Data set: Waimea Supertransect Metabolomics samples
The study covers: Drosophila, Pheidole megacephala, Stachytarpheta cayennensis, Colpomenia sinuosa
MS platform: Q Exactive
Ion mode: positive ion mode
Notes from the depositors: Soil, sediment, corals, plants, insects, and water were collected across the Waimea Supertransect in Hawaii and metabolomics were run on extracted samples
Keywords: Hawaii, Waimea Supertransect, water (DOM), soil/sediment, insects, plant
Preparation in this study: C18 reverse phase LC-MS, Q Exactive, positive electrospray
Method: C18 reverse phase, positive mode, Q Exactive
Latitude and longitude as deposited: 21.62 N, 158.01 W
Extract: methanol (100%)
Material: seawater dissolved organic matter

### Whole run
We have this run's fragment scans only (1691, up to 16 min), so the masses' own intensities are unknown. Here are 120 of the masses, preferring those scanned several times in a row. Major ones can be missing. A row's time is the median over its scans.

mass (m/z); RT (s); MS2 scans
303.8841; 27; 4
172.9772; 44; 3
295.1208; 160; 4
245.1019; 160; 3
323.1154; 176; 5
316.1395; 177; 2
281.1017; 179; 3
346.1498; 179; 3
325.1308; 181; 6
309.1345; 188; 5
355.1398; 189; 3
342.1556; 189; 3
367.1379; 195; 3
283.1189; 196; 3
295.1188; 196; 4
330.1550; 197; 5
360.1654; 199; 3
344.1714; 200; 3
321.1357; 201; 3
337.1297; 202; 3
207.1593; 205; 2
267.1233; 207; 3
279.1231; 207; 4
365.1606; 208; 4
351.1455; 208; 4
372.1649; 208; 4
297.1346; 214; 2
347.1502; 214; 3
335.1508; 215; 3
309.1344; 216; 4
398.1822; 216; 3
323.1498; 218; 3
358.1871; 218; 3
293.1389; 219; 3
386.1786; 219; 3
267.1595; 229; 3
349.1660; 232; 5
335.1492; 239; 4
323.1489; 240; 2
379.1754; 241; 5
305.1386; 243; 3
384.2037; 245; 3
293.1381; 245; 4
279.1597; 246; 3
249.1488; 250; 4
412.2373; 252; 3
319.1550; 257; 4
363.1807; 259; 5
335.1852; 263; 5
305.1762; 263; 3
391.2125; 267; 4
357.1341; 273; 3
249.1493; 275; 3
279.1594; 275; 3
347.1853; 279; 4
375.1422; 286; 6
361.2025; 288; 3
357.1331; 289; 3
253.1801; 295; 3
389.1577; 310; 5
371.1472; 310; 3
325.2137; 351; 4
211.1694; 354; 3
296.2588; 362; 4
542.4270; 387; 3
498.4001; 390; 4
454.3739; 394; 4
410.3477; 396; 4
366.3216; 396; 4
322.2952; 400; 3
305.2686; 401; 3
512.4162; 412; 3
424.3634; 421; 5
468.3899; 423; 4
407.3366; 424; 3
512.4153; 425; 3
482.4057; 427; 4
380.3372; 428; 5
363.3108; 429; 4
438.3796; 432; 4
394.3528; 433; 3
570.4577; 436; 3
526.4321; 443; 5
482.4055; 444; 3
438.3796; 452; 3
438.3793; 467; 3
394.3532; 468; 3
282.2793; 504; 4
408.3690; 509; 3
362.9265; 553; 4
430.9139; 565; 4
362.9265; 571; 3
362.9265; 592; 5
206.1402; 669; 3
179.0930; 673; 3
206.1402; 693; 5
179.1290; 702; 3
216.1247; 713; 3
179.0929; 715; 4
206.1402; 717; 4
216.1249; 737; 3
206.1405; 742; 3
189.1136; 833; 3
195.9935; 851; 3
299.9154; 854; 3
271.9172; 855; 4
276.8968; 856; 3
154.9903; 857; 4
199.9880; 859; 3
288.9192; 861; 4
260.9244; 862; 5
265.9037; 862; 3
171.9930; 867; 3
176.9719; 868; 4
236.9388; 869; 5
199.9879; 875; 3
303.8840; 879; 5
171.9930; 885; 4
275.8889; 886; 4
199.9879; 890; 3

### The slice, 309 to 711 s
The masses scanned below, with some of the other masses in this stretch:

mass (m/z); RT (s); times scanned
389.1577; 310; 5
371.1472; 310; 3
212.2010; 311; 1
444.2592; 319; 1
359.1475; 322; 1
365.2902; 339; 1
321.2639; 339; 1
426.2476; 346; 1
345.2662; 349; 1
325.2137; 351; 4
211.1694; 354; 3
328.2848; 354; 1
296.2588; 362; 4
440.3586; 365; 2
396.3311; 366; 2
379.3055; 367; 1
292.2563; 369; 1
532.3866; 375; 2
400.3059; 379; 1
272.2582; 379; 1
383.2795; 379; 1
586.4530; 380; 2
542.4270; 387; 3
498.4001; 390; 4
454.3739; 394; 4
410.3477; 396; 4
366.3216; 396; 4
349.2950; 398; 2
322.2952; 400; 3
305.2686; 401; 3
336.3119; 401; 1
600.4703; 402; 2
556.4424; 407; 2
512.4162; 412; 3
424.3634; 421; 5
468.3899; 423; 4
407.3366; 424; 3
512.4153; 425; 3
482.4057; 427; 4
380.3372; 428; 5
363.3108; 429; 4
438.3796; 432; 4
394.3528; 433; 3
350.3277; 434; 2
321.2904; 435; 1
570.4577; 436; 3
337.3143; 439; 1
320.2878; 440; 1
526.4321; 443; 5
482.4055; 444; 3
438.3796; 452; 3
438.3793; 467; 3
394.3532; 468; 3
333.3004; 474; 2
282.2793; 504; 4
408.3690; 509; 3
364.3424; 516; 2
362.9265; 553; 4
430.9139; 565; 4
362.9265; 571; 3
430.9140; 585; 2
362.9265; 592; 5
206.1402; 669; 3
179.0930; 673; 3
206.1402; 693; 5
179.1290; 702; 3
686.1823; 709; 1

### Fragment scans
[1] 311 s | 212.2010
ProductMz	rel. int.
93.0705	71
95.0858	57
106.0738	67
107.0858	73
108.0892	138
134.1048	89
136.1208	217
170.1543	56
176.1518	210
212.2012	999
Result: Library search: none. No confident formula. Losses from the precursor: C3H6 to 170.1543. Low-mass fragments fit 95.0858 C7H11+.

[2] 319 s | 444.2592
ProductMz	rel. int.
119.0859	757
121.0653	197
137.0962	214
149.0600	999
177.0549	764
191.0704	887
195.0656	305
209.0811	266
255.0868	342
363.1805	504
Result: Ion formula probably C22H38NO8+. This ion alone may not settle the call. Confidence 0.66.
Fragment ions: 119.0859 C9H11+; 121.0653 C8H9O+; 137.0962 C9H13O+; 149.0600 C9H9O2+; 177.0549 C10H9O3+; 191.0704 C11H11O3+; 195.0656 C10H11O4+; 209.0811 C11H13O4+; 255.0868 C12H15O6+ loss of C10H23NO2; 363.1805 C20H27O6+

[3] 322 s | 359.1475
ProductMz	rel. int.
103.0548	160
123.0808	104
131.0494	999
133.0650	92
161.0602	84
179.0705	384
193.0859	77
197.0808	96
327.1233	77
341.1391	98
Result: C20H23O6+; most likely C20H22O6 as [M+H]+. No structure assigned. Confidence 0.86.
Fragment ions: 103.0548 C8H7+; 123.0808 C8H11O+; 131.0494 C9H7O+; 133.0650 C9H9O+; 161.0602 C10H9O2+ loss of C10H14O4; 179.0705 C10H11O3+ loss of C10H12O3; 193.0859 C11H13O3+ loss of C9H10O3; 197.0808 C10H13O4+ loss of C10H10O2; 327.1233 C19H19O5+ loss of CH4O; 341.1391 C20H21O5+ loss of H2O

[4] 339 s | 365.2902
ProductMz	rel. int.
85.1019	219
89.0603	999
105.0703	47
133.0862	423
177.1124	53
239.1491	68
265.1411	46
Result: C19H41O6+; most likely C19H40O6 as [M+H]+. No structure assigned. Confidence 0.98.
Candidates for C19H40O6 [M+H]+, with the chance of each: 26% 3,6,9,12,15-Pentaoxatetracosan-1-ol, CCCCCCCCCOCCOCCOCCOCCOCCO; 6% CCCCCC(C)CCOCCOCCOCCOCCOCCO; 4% CCCCCCC(C)COCCOCCOCCOCCOCCO; 4% CC(C)CCCCCCOCCOCCOCCOCCOCCO; 3% CCC(C)CCCCCOCCOCCOCCOCCOCCO; 57% none of these
Fragment ions: 85.1019 C6H13+; 89.0603 C4H9O2+; 105.0703 C8H9+; 133.0862 C6H13O3+; 177.1124 C8H17O4+ loss of C11H24O2; 239.1491 C10H23O6+ loss of C9H18

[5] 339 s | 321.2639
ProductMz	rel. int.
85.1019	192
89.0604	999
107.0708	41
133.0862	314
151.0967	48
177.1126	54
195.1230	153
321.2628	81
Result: Ion formula C17H37O5+; adduct and structure open. Confidence 1.00.
Fragment ions: 85.1019 C6H13+; 107.0708 C4H11O3+; 151.0967 C6H15O4+ loss of C11H22O; 195.1230 C8H19O5+ loss of C9H18; 321.2628 C17H37O5+ (precursor)

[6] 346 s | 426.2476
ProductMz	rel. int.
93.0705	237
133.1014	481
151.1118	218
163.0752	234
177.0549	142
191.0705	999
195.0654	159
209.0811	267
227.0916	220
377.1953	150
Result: C22H36NO7+; most likely C22H32O7 as [M+NH4]+. No structure assigned. Confidence 0.99.
Fragment ions: 93.0705 C7H9+; 133.1014 C10H13+; 151.1118 C10H15O+; 163.0752 C10H11O2+; 177.0549 C10H9O3+; 191.0705 C11H11O3+; 195.0654 C10H11O4+; 209.0811 C11H13O4+; 227.0916 C11H15O5+ loss of C11H21NO2

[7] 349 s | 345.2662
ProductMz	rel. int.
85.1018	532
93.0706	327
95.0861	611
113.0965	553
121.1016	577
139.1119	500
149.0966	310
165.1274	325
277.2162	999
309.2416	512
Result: Formula only (level 4): ion C22H35NO2+; adduct uncertain.
Fragment ions: 85.1018 C6H13+; 93.0706 C7H9+; 95.0861 C7H11+; 113.0965 C7H13O+; 121.1016 C9H13+; 139.1119 C9H15O+; 149.0966 C10H13O+ loss of C12H22NO; 165.1274 C11H17O+ loss of C11H18NO; 277.2162 C18H29O2+ loss of C4H6N

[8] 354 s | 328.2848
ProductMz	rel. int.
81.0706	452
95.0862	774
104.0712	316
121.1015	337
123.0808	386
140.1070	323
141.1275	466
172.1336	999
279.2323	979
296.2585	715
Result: Ion formula C19H38NO3+; adduct and structure open. Confidence 1.00.
Fragment ions: 81.0706 C6H9+; 95.0862 C7H11+; 104.0712 C4H10NO2+; 121.1015 C9H13+; 123.0808 C8H11O+; 140.1070 C8H14NO+ loss of C11H24O2; 141.1275 C9H17O+ loss of C10H21NO2; 172.1336 C9H18NO2+ loss of C10H20O; 279.2323 C18H31O2+; 296.2585 C18H34NO2+ loss of CH4O

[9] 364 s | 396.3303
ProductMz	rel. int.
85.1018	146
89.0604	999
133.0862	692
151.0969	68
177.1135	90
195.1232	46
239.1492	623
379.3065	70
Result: [M+NH4]+ of C20H42O6; a weak lead is 2-[2-[2-[2-(2-decoxyethoxy)ethoxy]ethoxy]ethoxy]ethanol, CCCCCCCCCCOCCOCCOCCOCCOCCO or something close to it. Confidence 0.57.
Fragment ions: 85.1018 C6H13+; 89.0604 C4H9O2+; 133.0862 C6H13O3+; 151.0969 C6H15O4+; 177.1135 C8H17O4+; 195.1232 C8H19O5+; 239.1492 C10H23O6+ loss of C10H23N; 379.3065 C20H43O6+ loss of NH3

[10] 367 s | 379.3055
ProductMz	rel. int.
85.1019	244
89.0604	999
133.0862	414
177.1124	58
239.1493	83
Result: Comes out with scan 9, and the two masses fit one molecule, C20H42O6, as [M+NH4]+ there and [M+H]+ here. That would make the ion C20H43O6+.
Fragment ions: 85.1019 C6H13+; 89.0604 C4H9O2+; 133.0862 C6H13O3+; 177.1124 C8H17O4+; 239.1493 C10H23O6+ loss of C10H20

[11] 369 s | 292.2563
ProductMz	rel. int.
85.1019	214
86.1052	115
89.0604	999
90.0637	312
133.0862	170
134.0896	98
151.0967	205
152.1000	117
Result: C16H35O4+; most likely C16H34O4 as [M+H]+. No structure assigned. Confidence 0.89. Class: Organooxygen compounds. What was isolated is the M+1 isotope of that ion.

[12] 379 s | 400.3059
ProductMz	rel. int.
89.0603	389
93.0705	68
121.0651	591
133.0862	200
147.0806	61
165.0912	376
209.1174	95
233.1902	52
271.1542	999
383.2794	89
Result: [M+NH4]+ of C22H38O5, probably Triton X-45(n=4), CC(C)(C)CC(C)(C)c1ccc(OCCOCCOCCOCCO)cc1. Confidence 0.79.
Candidates for C22H38O5 [M+NH4]+, with the chance of each: 79% Triton X-45(n=4), CC(C)(C)CC(C)(C)c1ccc(OCCOCCOCCOCCO)cc1; 21% none of these
Fragment ions: 93.0705 C7H9+; 121.0651 C8H9O+; 147.0806 C10H11O+; 165.0912 C10H13O2+; 209.1174 C12H17O3+; 271.1542 C14H23O5+ (piece *c1ccc(OCCOCCOCCOCCO)cc1); 383.2794 C22H39O5+ loss of NH3

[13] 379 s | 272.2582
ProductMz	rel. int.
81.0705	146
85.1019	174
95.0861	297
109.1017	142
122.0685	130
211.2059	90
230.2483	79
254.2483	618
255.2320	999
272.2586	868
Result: Level 3: C16H33NO2 | [M+H]+ | Myristoyl Ethanolamide or isomer | C(CCCCCCCC)CCCCC(=O)NCCO Chain, branch and double-bond positions are not determined.
Fragment ions: 81.0705 C6H9+; 85.1019 C6H13+ loss of C10H21NO2; 95.0861 C7H11+; 109.1017 C8H13+; 211.2059 C14H27O+ loss of C2H7NO; 254.2483 C16H32NO+ loss of H2O; 255.2320 C16H31O2+ loss of NH3; 272.2586 C16H34NO2+ (precursor)

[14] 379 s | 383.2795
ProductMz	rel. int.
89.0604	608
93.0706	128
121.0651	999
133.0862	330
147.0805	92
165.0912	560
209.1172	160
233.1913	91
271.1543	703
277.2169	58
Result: Comes out with scan 12, and together they fit one molecule, C22H38O5, as [M+NH4]+ there and [M+H]+ here. So this ion is probably C22H39O5+.
Fragment ions: 93.0706 C7H9+; 121.0651 C8H9O+; 147.0805 C10H11O+; 165.0912 C10H13O2+; 209.1172 C12H17O3+ loss of C10H22O2; 233.1913 C16H25O+ loss of C6H14O4; 271.1543 C14H23O5+ loss of C8H16; 277.2169 C18H29O2+ loss of C4H10O3

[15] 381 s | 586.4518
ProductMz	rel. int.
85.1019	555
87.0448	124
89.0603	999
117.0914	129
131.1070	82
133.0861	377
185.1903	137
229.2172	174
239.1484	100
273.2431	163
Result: [M+NH4]+ of C29H60O10; a weak lead is CCCCCCCCCCCOCCOCCOCCOCCOCCOCCOCCOCCOCCO or something close to it. Confidence 0.51.
Fragment ions: 85.1019 C6H13+; 87.0448 C4H7O2+; 89.0603 C4H9O2+; 117.0914 C6H13O2+; 131.1070 C7H15O2+; 133.0861 C6H13O3+; 185.1903 C12H25O+; 229.2172 C14H29O2+; 273.2431 C16H33O3+

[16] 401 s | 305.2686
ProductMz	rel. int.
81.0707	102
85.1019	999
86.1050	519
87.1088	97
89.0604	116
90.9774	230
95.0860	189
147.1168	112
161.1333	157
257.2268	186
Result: Ion formula probably C17H37O4+. A better scan would help confirm this. Confidence 0.86.
Candidates for C17H36O4 [M+H]+, with the chance of each: 10% 2-[2-(2-undecoxyethoxy)ethoxy]ethanol, CCCCCCCCCCCOCCOCCOCCO; 4% CCCCC(CCCC)C(O)COC(C)COC(C)CO; 86% none of these
Fragment ions: 81.0707 C6H9+; 85.1019 C6H13+; 95.0860 C7H11+; 147.1168 C11H15+; 161.1333 C12H17+

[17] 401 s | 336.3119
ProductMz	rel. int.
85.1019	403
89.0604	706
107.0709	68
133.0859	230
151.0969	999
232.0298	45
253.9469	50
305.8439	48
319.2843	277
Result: Likely Triethylene Glycol Monododecyl Ether, CCCCCCCCCCCCOCCOCCOCCO or a close isomer (C18H38O4, [M+NH4]+). Confidence 0.72.
Fragment ions: 85.1019 C6H13+; 107.0709 C4H11O3+; 151.0969 C6H15O4+ loss of C12H27N; 319.2843 C18H39O4+ loss of NH3

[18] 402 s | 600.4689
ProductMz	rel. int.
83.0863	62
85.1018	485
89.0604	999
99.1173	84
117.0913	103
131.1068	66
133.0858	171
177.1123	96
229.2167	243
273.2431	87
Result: Likely Polidocanol, CCCCCCCCCCCCOCCOCCOCCOCCOCCOCCOCCOCCOCCO or a close isomer (C30H62O10, [M+NH4]+). Confidence 0.86. Class: Organooxygen compounds.
Fragment ions: 83.0863 C6H11+; 85.1018 C6H13+; 89.0604 C4H9O2+; 99.1173 C7H15+; 117.0913 C6H13O2+; 131.1068 C7H15O2+; 133.0858 C6H13O3+; 177.1123 C8H17O4+; 229.2167 C14H29O2+; 273.2431 C16H33O3+

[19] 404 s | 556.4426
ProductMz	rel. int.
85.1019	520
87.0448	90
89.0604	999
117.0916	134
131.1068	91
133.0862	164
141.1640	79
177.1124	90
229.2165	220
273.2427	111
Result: [M+NH4]+ of C28H58O9; a weak lead is Octaethylene glycol monododecyl ether, CCCCCCCCCCCCOCCOCCOCCOCCOCCOCCOCCOCCO or something close to it. Confidence 0.51. Class: Organooxygen compounds.
Fragment ions: 85.1019 C6H13+; 87.0448 C4H7O2+; 89.0604 C4H9O2+; 117.0916 C6H13O2+; 131.1068 C7H15O2+; 133.0862 C6H13O3+; 141.1640 C10H21+; 177.1124 C8H17O4+; 229.2165 C14H29O2+; 273.2427 C16H33O3+

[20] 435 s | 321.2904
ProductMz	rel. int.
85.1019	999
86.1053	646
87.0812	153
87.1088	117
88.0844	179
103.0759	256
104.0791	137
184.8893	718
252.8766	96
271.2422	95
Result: Ion formula probably C20H37N2O+.

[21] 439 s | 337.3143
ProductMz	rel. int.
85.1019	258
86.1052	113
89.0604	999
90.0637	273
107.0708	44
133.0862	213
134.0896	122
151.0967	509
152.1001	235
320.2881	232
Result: [M+NH4]+ of C18H38O4; a weak lead is Triethylene Glycol Monododecyl Ether, CCCCCCCCCCCCOCCOCCOCCO or something close to it. Confidence 0.62. Class: Organooxygen compounds. What was isolated is the M+1 isotope of that ion.

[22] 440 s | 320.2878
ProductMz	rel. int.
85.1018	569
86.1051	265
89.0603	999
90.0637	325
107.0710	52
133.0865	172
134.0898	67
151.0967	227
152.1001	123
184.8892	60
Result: Likely Triethylene Glycol Monododecyl Ether, CCCCCCCCCCCCOCCOCCOCCO or a close isomer (C18H38O4, [M+H]+). What was isolated is the M+1 isotope of that ion. Confidence 0.72.

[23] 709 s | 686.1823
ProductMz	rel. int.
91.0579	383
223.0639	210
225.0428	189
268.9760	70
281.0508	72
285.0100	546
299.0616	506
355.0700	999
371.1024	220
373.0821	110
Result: Likely siloxane background ion. Confidence 0.95.

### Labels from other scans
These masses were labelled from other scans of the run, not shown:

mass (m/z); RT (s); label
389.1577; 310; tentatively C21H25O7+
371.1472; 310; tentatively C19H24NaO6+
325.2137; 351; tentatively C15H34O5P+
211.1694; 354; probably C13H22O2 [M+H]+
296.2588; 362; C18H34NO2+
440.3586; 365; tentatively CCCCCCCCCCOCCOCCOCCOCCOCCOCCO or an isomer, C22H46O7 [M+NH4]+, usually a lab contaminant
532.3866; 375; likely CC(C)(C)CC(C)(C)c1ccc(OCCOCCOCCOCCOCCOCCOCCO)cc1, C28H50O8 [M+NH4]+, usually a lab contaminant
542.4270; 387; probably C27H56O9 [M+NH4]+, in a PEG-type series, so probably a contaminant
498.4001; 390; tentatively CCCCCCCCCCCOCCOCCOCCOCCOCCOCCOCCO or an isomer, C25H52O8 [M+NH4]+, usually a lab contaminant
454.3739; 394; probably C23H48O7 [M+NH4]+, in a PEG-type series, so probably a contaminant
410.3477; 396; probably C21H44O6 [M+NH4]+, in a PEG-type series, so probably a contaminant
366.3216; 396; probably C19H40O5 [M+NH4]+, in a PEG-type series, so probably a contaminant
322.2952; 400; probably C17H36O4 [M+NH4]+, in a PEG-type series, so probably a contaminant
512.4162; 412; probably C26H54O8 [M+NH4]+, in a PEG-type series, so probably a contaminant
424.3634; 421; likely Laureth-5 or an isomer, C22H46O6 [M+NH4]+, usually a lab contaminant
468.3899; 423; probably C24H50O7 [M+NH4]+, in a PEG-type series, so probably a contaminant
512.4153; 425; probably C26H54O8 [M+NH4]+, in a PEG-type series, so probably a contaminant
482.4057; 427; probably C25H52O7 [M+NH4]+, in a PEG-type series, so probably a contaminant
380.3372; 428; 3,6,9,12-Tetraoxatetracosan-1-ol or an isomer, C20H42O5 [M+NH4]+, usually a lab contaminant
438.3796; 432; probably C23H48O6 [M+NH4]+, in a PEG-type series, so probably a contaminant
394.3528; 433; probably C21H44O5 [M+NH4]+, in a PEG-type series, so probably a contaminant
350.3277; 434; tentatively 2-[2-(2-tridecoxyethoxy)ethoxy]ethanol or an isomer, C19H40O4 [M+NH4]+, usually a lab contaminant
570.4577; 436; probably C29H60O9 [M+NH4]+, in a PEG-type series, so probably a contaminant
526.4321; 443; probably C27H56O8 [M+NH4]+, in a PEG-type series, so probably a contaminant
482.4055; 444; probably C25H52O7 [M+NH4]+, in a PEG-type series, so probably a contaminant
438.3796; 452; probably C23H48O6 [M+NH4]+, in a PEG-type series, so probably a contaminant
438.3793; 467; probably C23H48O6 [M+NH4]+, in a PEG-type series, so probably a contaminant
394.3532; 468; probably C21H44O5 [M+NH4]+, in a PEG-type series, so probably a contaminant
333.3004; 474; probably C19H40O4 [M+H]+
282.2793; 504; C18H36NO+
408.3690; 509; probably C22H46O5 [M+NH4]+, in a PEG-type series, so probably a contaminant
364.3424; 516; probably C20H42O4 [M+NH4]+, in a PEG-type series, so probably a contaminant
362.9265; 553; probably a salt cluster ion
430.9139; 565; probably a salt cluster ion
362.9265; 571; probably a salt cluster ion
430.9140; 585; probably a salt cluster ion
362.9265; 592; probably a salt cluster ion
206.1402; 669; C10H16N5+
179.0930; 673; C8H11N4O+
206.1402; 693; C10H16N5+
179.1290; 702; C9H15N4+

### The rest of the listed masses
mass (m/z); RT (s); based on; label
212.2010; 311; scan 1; no label
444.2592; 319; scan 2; tentatively C22H38NO8+
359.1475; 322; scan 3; probably C20H22O6 [M+H]+
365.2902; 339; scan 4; probably C19H40O6 [M+H]+
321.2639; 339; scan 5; C17H37O5+
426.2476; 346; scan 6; probably C22H32O7 [M+NH4]+
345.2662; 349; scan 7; C22H35NO2+
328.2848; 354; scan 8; C19H38NO3+
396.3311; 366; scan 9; tentatively 2-[2-[2-[2-(2-decoxyethoxy)ethoxy]ethoxy]ethoxy]ethanol or an isomer, C20H42O6 [M+NH4]+, usually a lab contaminant
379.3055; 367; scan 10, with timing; probably [M+H]+ of the molecule that gives 396.3311 (C20H42O6), usually a lab contaminant
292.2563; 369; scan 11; perhaps an isotope peak of C16H35O4+
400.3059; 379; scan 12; likely Triton X-45(n=4), C22H38O5 [M+NH4]+, usually a lab contaminant
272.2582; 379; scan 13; tentatively Myristoyl Ethanolamide or an isomer, C16H33NO2 [M+H]+
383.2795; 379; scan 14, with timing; probably [M+H]+ of the molecule that gives 400.3059 (likely Triton X-45(n=4)), usually a lab contaminant
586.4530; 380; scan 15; tentatively CCCCCCCCCCCOCCOCCOCCOCCOCCOCCOCCOCCOCCO or an isomer, C29H60O10 [M+NH4]+, usually a lab contaminant
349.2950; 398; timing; probably [M+H]+ of the molecule that gives 366.3216 (C19H40O5), in a PEG-type series, so probably a contaminant
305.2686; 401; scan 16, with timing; probably [M+H]+ of the molecule that gives 322.2952 (C17H36O4), in a PEG-type series, so probably a contaminant
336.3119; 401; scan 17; likely Triethylene Glycol Monododecyl Ether or an isomer, C18H38O4 [M+NH4]+, usually a lab contaminant
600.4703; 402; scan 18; likely Polidocanol or an isomer, C30H62O10 [M+NH4]+, usually a lab contaminant
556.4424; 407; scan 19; tentatively Octaethylene glycol monododecyl ether or an isomer, C28H58O9 [M+NH4]+, usually a lab contaminant
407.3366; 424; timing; probably [M+H]+ of the molecule that gives 424.3634 (likely Laureth-5 or an isomer), usually a lab contaminant
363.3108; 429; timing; probably [M+H]+ of the molecule that gives 380.3372 (3,6,9,12-Tetraoxatetracosan-1-ol or an isomer), usually a lab contaminant
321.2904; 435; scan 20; tentatively C20H37N2O+
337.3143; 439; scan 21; perhaps an isotope peak of C18H42NO4+
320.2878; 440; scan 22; perhaps an isotope peak of C18H39O4+
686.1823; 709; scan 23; probably a siloxane background ion

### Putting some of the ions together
- At 366 s, 2 masses probably come from one molecule, tentatively 2-[2-[2-[2-(2-decoxyethoxy)ethoxy]ethoxy]ethoxy]ethanol or an isomer (C20H42O6), usually a lab contaminant: 396.3311 [M+NH4]+ and 379.3055 [M+H]+.
- At 379 s, 2 masses probably come from one molecule, likely Triton X-45(n=4) (C22H38O5), usually a lab contaminant: 400.3059 [M+NH4]+ and 383.2795 [M+H]+.
- At 396 s, 2 masses probably come from one molecule, C19H40O5, in a PEG-type series, so probably a contaminant: 366.3216 [M+NH4]+ and 349.2950 [M+H]+.
- At 400 s, 2 masses probably come from one molecule, C17H36O4, in a PEG-type series, so probably a contaminant: 322.2952 [M+NH4]+ and 305.2686 [M+H]+.
- At 421 s, 2 masses probably come from one molecule, likely Laureth-5 or an isomer (C22H46O6), usually a lab contaminant: 424.3634 [M+NH4]+ and 407.3366 [M+H]+.
- At 428 s, 2 masses probably come from one molecule, 3,6,9,12-Tetraoxatetracosan-1-ol or an isomer (C20H42O5), usually a lab contaminant: 380.3372 [M+NH4]+ and 363.3108 [M+H]+.